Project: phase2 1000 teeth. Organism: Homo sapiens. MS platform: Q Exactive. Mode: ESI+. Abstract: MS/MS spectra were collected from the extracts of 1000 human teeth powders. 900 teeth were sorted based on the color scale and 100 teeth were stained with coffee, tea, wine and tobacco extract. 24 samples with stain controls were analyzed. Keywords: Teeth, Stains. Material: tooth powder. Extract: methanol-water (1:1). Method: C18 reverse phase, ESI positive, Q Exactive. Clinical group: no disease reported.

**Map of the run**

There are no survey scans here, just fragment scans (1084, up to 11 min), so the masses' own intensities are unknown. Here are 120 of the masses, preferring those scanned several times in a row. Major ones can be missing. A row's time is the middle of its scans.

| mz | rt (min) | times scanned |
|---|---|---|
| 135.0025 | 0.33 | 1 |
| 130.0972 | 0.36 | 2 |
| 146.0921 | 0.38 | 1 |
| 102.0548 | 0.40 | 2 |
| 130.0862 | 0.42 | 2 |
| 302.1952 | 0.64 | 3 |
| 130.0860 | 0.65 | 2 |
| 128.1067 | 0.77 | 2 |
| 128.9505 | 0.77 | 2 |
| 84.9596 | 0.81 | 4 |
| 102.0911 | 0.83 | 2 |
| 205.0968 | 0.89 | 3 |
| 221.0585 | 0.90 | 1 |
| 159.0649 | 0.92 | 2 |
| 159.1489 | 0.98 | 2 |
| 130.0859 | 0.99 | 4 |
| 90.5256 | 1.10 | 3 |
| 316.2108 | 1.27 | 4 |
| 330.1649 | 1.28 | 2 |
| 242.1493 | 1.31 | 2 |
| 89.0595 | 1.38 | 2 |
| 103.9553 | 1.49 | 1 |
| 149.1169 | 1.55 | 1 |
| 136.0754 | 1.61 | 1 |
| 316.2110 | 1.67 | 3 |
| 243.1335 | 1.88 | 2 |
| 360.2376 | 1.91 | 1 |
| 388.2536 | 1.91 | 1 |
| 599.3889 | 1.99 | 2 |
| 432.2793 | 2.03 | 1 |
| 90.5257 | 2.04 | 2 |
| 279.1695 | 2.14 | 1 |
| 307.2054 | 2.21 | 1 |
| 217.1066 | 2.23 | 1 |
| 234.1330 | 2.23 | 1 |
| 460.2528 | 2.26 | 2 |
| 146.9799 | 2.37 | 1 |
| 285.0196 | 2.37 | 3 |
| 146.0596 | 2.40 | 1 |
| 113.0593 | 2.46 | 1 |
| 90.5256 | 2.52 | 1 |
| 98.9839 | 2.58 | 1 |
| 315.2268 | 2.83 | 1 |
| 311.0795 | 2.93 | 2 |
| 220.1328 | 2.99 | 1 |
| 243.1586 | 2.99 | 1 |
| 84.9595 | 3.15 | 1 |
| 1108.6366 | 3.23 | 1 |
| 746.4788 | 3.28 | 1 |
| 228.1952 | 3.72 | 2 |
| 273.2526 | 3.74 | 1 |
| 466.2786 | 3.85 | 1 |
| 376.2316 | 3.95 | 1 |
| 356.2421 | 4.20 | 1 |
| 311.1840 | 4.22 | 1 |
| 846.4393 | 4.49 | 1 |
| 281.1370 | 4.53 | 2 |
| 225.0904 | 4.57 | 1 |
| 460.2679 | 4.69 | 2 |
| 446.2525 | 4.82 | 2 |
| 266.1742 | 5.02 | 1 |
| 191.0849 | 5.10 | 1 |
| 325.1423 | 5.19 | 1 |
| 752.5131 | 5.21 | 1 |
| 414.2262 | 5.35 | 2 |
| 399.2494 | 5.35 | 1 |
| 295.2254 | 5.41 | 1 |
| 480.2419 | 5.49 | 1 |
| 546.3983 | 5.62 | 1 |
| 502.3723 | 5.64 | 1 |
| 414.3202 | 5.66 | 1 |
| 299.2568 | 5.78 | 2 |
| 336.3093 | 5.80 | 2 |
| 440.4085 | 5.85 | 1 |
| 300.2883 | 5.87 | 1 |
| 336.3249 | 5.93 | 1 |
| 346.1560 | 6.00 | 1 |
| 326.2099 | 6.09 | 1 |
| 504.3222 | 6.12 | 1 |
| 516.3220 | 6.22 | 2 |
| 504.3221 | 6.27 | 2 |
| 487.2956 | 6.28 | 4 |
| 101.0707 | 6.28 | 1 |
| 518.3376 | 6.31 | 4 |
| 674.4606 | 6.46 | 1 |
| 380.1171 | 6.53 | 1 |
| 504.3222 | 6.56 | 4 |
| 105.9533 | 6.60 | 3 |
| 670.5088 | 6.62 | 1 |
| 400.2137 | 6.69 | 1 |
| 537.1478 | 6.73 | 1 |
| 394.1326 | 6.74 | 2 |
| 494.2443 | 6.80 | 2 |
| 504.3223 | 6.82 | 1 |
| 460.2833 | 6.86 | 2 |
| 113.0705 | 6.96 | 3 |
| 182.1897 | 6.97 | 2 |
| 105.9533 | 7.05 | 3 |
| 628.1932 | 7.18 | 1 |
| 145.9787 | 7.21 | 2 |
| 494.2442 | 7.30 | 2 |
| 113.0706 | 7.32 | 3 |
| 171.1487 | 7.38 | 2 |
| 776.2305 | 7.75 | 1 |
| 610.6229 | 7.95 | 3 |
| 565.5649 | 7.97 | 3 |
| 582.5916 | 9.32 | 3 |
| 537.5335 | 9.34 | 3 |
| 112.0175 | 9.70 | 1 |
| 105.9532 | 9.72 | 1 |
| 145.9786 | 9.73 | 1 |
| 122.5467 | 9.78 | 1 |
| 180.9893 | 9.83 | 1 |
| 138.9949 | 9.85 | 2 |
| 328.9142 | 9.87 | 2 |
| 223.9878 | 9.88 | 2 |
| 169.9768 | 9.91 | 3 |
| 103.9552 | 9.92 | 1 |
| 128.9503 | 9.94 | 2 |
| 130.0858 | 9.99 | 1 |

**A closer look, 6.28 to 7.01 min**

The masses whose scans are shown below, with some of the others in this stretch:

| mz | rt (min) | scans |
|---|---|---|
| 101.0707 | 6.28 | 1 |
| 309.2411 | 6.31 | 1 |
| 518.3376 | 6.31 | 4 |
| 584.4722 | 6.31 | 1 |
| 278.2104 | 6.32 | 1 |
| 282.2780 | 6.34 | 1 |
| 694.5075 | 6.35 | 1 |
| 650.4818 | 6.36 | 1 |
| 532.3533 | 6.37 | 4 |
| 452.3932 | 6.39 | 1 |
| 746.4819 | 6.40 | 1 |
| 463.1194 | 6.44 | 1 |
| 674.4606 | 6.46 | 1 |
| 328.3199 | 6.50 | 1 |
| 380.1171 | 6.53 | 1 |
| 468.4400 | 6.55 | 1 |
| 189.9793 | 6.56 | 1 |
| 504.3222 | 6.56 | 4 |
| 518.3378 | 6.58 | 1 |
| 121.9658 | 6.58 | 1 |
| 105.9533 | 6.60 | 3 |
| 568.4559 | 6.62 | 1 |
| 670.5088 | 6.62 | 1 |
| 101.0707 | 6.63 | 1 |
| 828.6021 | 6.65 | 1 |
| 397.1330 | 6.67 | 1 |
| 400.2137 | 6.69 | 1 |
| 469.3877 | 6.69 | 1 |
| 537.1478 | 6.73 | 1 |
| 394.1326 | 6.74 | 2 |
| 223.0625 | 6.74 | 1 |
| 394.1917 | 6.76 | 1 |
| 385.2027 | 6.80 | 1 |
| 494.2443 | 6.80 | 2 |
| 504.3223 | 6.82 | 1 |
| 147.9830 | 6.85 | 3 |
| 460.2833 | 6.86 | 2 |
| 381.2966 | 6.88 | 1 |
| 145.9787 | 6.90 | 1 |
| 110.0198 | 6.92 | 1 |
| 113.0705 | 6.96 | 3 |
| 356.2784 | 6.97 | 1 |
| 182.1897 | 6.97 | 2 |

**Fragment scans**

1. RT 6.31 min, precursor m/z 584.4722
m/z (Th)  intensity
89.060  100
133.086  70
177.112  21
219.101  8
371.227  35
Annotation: Tentatively CCCCCCCCCCCCCCOCCOCCOCCOCCOCCOCCOCCOCCO or a related isomer (C30H62O9, [M+NH4]+). Estimated probability 0.60.
Peak assignments:
m/z 89.060 C4H9O2+
m/z 133.086 C6H13O3+
m/z 177.112 C8H17O4+
m/z 219.101 C13H15O3+
m/z 371.227 C16H35O9+

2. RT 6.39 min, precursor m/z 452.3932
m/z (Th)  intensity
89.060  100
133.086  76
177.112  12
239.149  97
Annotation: [M+NH4]+ of C24H50O6; probably CCCCCCCCCCCCCCOCCOCCOCCOCCOCCO or a near isomer. Estimated probability 0.74.
Peak assignments:
m/z 239.149 C10H23O6+

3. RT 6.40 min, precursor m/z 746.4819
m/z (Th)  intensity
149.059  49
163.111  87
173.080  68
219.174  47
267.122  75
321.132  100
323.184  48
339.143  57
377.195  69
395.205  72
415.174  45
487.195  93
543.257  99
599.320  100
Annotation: Likely formula C42H64O10 ([M+NH4]+, ion C42H68NO10+). Estimated probability 0.88.
Peak assignments:
m/z 149.059 C9H9O2+
m/z 163.111 C11H15O+
m/z 173.080 C8H13O4+
m/z 219.174 C15H23O+
m/z 267.122 C14H19O5+
m/z 321.132 C17H21O6+
m/z 323.184 C18H27O5+
m/z 339.143 C17H23O7+
m/z 377.195 C21H29O6+
m/z 395.205 C21H31O7+
m/z 415.174 C23H27O7+
Structure candidates for C42H64O10 [M+NH4]+, most likely first:
0.06 CC(C)(C)c1cc(CCC(=O)OCC(CO)(COC(=O)CCO)COC(=O)CCc2cc(C(C)(C)C)c(O)c(C(C)(C)C)c2)cc(C(C)(C)C)c1O (in silico)
0.06 CC(C)(C)c1cc(CCC(=O)OCC(CO)(COCCC(=O)O)COC(=O)CCc2cc(C(C)(C)C)c(O)c(C(C)(C)C)c2)cc(C(C)(C)C)c1O (in silico)
0.88 something else

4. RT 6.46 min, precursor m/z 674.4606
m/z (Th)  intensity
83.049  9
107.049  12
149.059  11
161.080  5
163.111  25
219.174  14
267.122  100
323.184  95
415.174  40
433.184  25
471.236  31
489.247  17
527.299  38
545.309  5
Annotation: Likely CC(C)(C)c1cc(CCC(=O)OCC(CO)(CO)COC(=O)CCc2cc(C(C)(C)C)c(O)c(C(C)(C)C)c2)cc(C(C)(C)C)c1O (C39H60O8, [M+NH4]+). Estimated probability 0.77.
Peak assignments:
m/z 83.049 C5H7O+
m/z 107.049 C7H7O+ hydroxybenzyl
m/z 149.059 C9H9O2+
m/z 161.080 C7H13O4+
m/z 163.111 C11H15O+
m/z 219.174 C15H23O+ from *Cc1cc(C(C)(C)C)c(O)c(C(C)(C)C)c1
m/z 267.122 C14H19O5+
m/z 323.184 C18H27O5+
m/z 433.184 C23H29O8+
m/z 489.247 C27H37O8+ (loss of C12H27N)
m/z 545.309 C31H45O8+ (loss of C8H19N)
Structure candidates for C39H60O8 [M+NH4]+, most likely first:
0.77 CC(C)(C)c1cc(CCC(=O)OCC(CO)(CO)COC(=O)CCc2cc(C(C)(C)C)c(O)c(C(C)(C)C)c2)cc(C(C)(C)C)c1O
0.23 something else

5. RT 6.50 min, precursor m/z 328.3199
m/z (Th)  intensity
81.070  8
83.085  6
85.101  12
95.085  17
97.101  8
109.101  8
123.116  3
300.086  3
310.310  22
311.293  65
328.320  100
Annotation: [M+H]+ of C20H41NO2; probably NAE 18:0, CCCCCCCCCCCCCCCCCC(=O)NCCO or a near isomer. Estimated probability 0.82. Likely class: Organonitrogen compounds.
Peak assignments:
m/z 81.070 C6H9+
m/z 83.085 C6H11+
m/z 85.101 C6H13+
m/z 95.085 C7H11+
m/z 97.101 C7H13+
m/z 109.101 C8H13+
m/z 123.116 C9H15+
m/z 310.310 C20H40NO+ (loss of H2O)
m/z 311.293 C20H39O2+ (loss of NH3)
m/z 328.320 C20H42NO2+ (precursor)

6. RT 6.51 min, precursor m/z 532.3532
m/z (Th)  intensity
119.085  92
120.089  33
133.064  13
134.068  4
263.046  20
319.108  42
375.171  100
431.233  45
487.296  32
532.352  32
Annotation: Precursor loses C2H7N to 487.296. Low-mass fragments fit 119.085 C9H11+. No formula scored well. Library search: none.

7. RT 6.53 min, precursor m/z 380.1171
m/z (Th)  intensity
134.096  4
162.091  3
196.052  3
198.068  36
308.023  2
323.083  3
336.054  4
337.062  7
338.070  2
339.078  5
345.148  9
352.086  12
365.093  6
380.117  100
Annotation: Precursor loses C2H4 to 352.086. Candidate ion formulas, none certain: C20H24Cl2NO2+, score 0.65. The first would be C20H23Cl2NO2 as [M+H]+. Under C20H24Cl2NO2+: peaks explained: 352.086 C18H20Cl2NO2+, 338.070 C17H18Cl2NO2+, 336.054 C17H16Cl2NO2+, 308.023 C15H12Cl2NO2+, 198.068 C10H13ClNO+, 196.052 C10H11ClNO+, 162.091 C10H12NO+, 134.096 C9H12N+. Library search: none.

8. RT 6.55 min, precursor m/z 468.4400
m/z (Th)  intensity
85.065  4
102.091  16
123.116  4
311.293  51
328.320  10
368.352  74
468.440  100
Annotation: [M+H]+ of C29H57NO3; probably CCCCCCCCCCCCCCCCCC(=O)OCCN1C(C)(C)CC(O)CC1(C)C or a near isomer. Estimated probability 0.71.
Peak assignments:
m/z 85.065 C5H9O+
m/z 102.091 C5H12NO+
m/z 123.116 C9H15+
m/z 311.293 C20H39O2+ (loss of C9H19NO)
m/z 328.320 C20H42NO2+ (loss of C9H16O)
m/z 368.352 C23H46NO2+ (loss of C6H12O)
m/z 468.440 C29H58NO3+ (precursor)

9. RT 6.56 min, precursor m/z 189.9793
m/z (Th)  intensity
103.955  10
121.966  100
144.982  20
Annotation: Likely inorganic or metal-containing ion. Estimated probability 0.80.

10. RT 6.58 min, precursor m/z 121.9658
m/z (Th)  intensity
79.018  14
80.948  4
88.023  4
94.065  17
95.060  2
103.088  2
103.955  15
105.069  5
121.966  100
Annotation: Precursor loses H2O to 103.955. No formula scored well. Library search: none.

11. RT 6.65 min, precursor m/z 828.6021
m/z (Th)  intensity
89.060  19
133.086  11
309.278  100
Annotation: Tentatively CCCCCCCCC=CCCCCCCCC(=O)OCCOCCOCCOCCOCCOCCOCCOCCOCCOCCOCCOCCO or a related isomer (C42H82O14, [M+NH4]+). Estimated probability 0.68.
Peak assignments:
m/z 89.060 C4H9O2+
m/z 133.086 C6H13O3+
m/z 309.278 C20H37O2+

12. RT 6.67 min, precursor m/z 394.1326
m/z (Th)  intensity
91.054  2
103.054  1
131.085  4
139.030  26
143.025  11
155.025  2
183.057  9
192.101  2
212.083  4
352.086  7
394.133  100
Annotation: Precursor loses C3H6 to 352.086. Low-mass fragments fit 131.085 C10H11+, 91.054 C7H7+. Candidate ion formulas, none certain: C21H26Cl2NO2+, score 0.43; C20H26ClNO3P+, score 0.08. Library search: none.

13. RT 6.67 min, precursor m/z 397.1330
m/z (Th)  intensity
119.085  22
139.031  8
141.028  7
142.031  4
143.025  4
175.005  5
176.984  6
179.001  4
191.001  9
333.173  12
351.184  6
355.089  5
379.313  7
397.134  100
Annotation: Low-mass fragments fit 119.085 C9H11+. No formula scored well. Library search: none.

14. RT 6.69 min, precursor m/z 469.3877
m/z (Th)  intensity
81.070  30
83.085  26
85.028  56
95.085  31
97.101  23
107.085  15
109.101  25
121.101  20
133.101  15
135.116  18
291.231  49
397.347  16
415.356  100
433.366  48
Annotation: Ion formula probably C28H53O5+. Estimated probability 0.71.
Peak assignments:
m/z 81.070 C6H9+
m/z 83.085 C6H11+
m/z 85.028 C4H5O2+
m/z 95.085 C7H11+
m/z 97.101 C7H13+
m/z 107.085 C8H11+
m/z 109.101 C8H13+
m/z 121.101 C9H13+
m/z 133.101 C10H13+
m/z 135.116 C10H15+
m/z 397.347 C28H45O+
m/z 415.356 C28H47O2+ (loss of 3 H2O)
m/z 433.366 C28H49O3+ (loss of 2 H2O)

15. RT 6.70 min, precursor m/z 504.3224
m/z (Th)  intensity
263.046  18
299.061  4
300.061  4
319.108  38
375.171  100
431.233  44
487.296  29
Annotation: [M+NH4]+ of C29H43O4P; best candidate, uncertain: CC(C)(C)c1cc2c(c(C(C)(C)C)c1)OP(=O)(O)Oc1c(cc(C(C)(C)C)cc1C(C)(C)C)C2. Estimated probability 0.63.
Peak assignments:
m/z 263.046 C13H12O4P+
m/z 319.108 C17H20O4P+ (loss of C12H27N)
m/z 375.171 C21H28O4P+ (loss of C8H19N)
m/z 431.233 C25H36O4P+ (loss of C4H11N)
m/z 487.296 C29H44O4P+ (loss of NH3)
Structure candidates for C29H43O4P [M+NH4]+, most likely first:
0.63 CC(C)(C)c1cc2c(c(C(C)(C)C)c1)OP(=O)(O)Oc1c(cc(C(C)(C)C)cc1C(C)(C)C)C2
0.37 something else

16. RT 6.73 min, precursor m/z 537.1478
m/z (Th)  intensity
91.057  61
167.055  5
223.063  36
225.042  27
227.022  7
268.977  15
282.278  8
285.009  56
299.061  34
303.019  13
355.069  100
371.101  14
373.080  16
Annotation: Likely siloxane background ion. Estimated probability 0.95.

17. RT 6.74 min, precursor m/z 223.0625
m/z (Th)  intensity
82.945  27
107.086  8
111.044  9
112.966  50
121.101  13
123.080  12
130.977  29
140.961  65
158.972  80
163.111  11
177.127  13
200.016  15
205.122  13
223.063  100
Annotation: Low-mass fragments fit 107.086 C8H11+. No formula scored well. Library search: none.

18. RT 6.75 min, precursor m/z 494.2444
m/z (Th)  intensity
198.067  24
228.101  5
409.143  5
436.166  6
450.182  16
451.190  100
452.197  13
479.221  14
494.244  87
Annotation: Precursor loses C3H6 to 452.197. Candidate ion formulas, none certain: C29H37NO4P+, score 0.14. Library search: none.

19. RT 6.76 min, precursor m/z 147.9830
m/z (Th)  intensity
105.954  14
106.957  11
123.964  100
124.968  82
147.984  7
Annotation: Likely inorganic or metal-containing ion. Estimated probability 0.80.

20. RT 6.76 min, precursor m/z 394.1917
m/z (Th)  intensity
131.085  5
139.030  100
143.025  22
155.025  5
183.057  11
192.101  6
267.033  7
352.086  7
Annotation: Ion formula probably C25H29ClNO+. Estimated probability 0.65.
Peak assignments:
m/z 131.085 C10H11+
m/z 139.030 C8H8Cl+
m/z 143.025 C7H8ClO+
m/z 155.025 C8H8ClO+
m/z 183.057 C10H12ClO+

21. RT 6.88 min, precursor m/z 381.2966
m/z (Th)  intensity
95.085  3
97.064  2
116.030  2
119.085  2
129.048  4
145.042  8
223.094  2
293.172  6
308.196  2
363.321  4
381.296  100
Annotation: Ion formula probably C21H42NaO4+. A better scan would help confirm this.

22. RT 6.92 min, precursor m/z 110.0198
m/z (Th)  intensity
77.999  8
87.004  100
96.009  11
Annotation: Likely inorganic or metal-containing ion. A better scan would help confirm this. Estimated probability 0.90.

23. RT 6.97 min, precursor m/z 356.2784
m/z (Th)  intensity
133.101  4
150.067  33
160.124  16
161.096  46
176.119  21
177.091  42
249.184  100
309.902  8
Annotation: Ion formula probably C20H38NO4+. A better scan would help confirm this. Estimated probability 0.76.
Peak assignments:
m/z 133.101 C10H13+
m/z 150.067 C9H10O2+•
m/z 160.124 C12H16+•
m/z 161.096 C11H13O+
m/z 176.119 C12H16O+•
m/z 177.091 C11H13O2+

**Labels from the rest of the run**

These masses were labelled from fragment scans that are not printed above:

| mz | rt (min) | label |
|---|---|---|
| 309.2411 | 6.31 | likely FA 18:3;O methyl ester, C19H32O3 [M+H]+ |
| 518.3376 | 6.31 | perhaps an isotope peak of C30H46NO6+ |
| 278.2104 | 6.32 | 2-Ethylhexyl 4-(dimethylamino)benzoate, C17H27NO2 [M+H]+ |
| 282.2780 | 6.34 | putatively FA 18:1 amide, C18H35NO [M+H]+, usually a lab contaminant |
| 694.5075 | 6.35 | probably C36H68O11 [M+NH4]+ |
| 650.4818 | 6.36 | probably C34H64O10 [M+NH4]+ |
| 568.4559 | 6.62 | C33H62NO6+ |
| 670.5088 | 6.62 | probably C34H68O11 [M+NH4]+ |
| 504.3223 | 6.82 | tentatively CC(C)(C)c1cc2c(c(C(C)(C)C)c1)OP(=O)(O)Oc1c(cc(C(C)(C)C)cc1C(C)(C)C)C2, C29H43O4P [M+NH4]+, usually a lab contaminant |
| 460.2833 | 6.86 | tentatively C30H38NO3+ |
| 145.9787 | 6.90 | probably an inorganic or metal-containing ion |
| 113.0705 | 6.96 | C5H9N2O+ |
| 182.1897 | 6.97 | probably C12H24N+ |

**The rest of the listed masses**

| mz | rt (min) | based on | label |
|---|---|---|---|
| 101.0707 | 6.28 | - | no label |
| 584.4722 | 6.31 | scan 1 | tentatively CCCCCCCCCCCCCCOCCOCCOCCOCCOCCOCCOCCOCCO or an isomer, C30H62O9 [M+NH4]+, usually a lab contaminant |
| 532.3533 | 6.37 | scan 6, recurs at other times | no label (perhaps background, or a peak's tail) |
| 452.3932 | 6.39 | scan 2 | likely CCCCCCCCCCCCCCOCCOCCOCCOCCOCCO or an isomer, C24H50O6 [M+NH4]+, usually a lab contaminant |
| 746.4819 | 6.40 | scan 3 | probably C42H64O10 [M+NH4]+ |
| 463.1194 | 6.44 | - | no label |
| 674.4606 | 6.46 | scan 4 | likely CC(C)(C)c1cc(CCC(=O)OCC(CO)(CO)COC(=O)CCc2cc(C(C)(C)C)c(O)c(C(C)(C)C)c2)cc(C(C)(C)C)c1O, C39H60O8 [M+NH4]+, usually a lab contaminant |
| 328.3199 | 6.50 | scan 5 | likely NAE 18:0 or an isomer, C20H41NO2 [M+H]+ |
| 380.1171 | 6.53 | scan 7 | no label |
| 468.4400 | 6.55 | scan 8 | likely CCCCCCCCCCCCCCCCCC(=O)OCCN1C(C)(C)CC(O)CC1(C)C or an isomer, C29H57NO3 [M+H]+, usually a lab contaminant |
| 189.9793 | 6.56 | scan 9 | probably an inorganic or metal-containing ion |
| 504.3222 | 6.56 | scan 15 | tentatively CC(C)(C)c1cc2c(c(C(C)(C)C)c1)OP(=O)(O)Oc1c(cc(C(C)(C)C)cc1C(C)(C)C)C2, C29H43O4P [M+NH4]+, usually a lab contaminant |
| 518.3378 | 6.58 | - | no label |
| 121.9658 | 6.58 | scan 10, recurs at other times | no label (perhaps background, or a peak's tail) |
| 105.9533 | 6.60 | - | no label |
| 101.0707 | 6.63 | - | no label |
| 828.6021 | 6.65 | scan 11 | tentatively CCCCCCCCC=CCCCCCCCC(=O)OCCOCCOCCOCCOCCOCCOCCOCCOCCOCCOCCOCCO or an isomer, C42H82O14 [M+NH4]+, usually a lab contaminant |
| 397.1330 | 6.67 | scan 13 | no label |
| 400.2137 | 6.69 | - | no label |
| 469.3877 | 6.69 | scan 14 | tentatively C28H53O5+ |
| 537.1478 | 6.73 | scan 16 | probably a siloxane background ion |
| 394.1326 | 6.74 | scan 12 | no label |
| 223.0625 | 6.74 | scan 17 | no label |
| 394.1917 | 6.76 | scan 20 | tentatively C25H29ClNO+ |
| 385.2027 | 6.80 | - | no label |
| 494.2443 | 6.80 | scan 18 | no label |
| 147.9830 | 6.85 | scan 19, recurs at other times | probably an inorganic or metal-containing ion (perhaps background, or a peak's tail) |
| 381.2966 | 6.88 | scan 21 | tentatively C21H42NaO4+ |
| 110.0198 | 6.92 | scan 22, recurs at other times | probably an inorganic or metal-containing ion (perhaps background, or a peak's tail) |
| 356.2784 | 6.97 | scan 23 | tentatively C20H38NO4+ |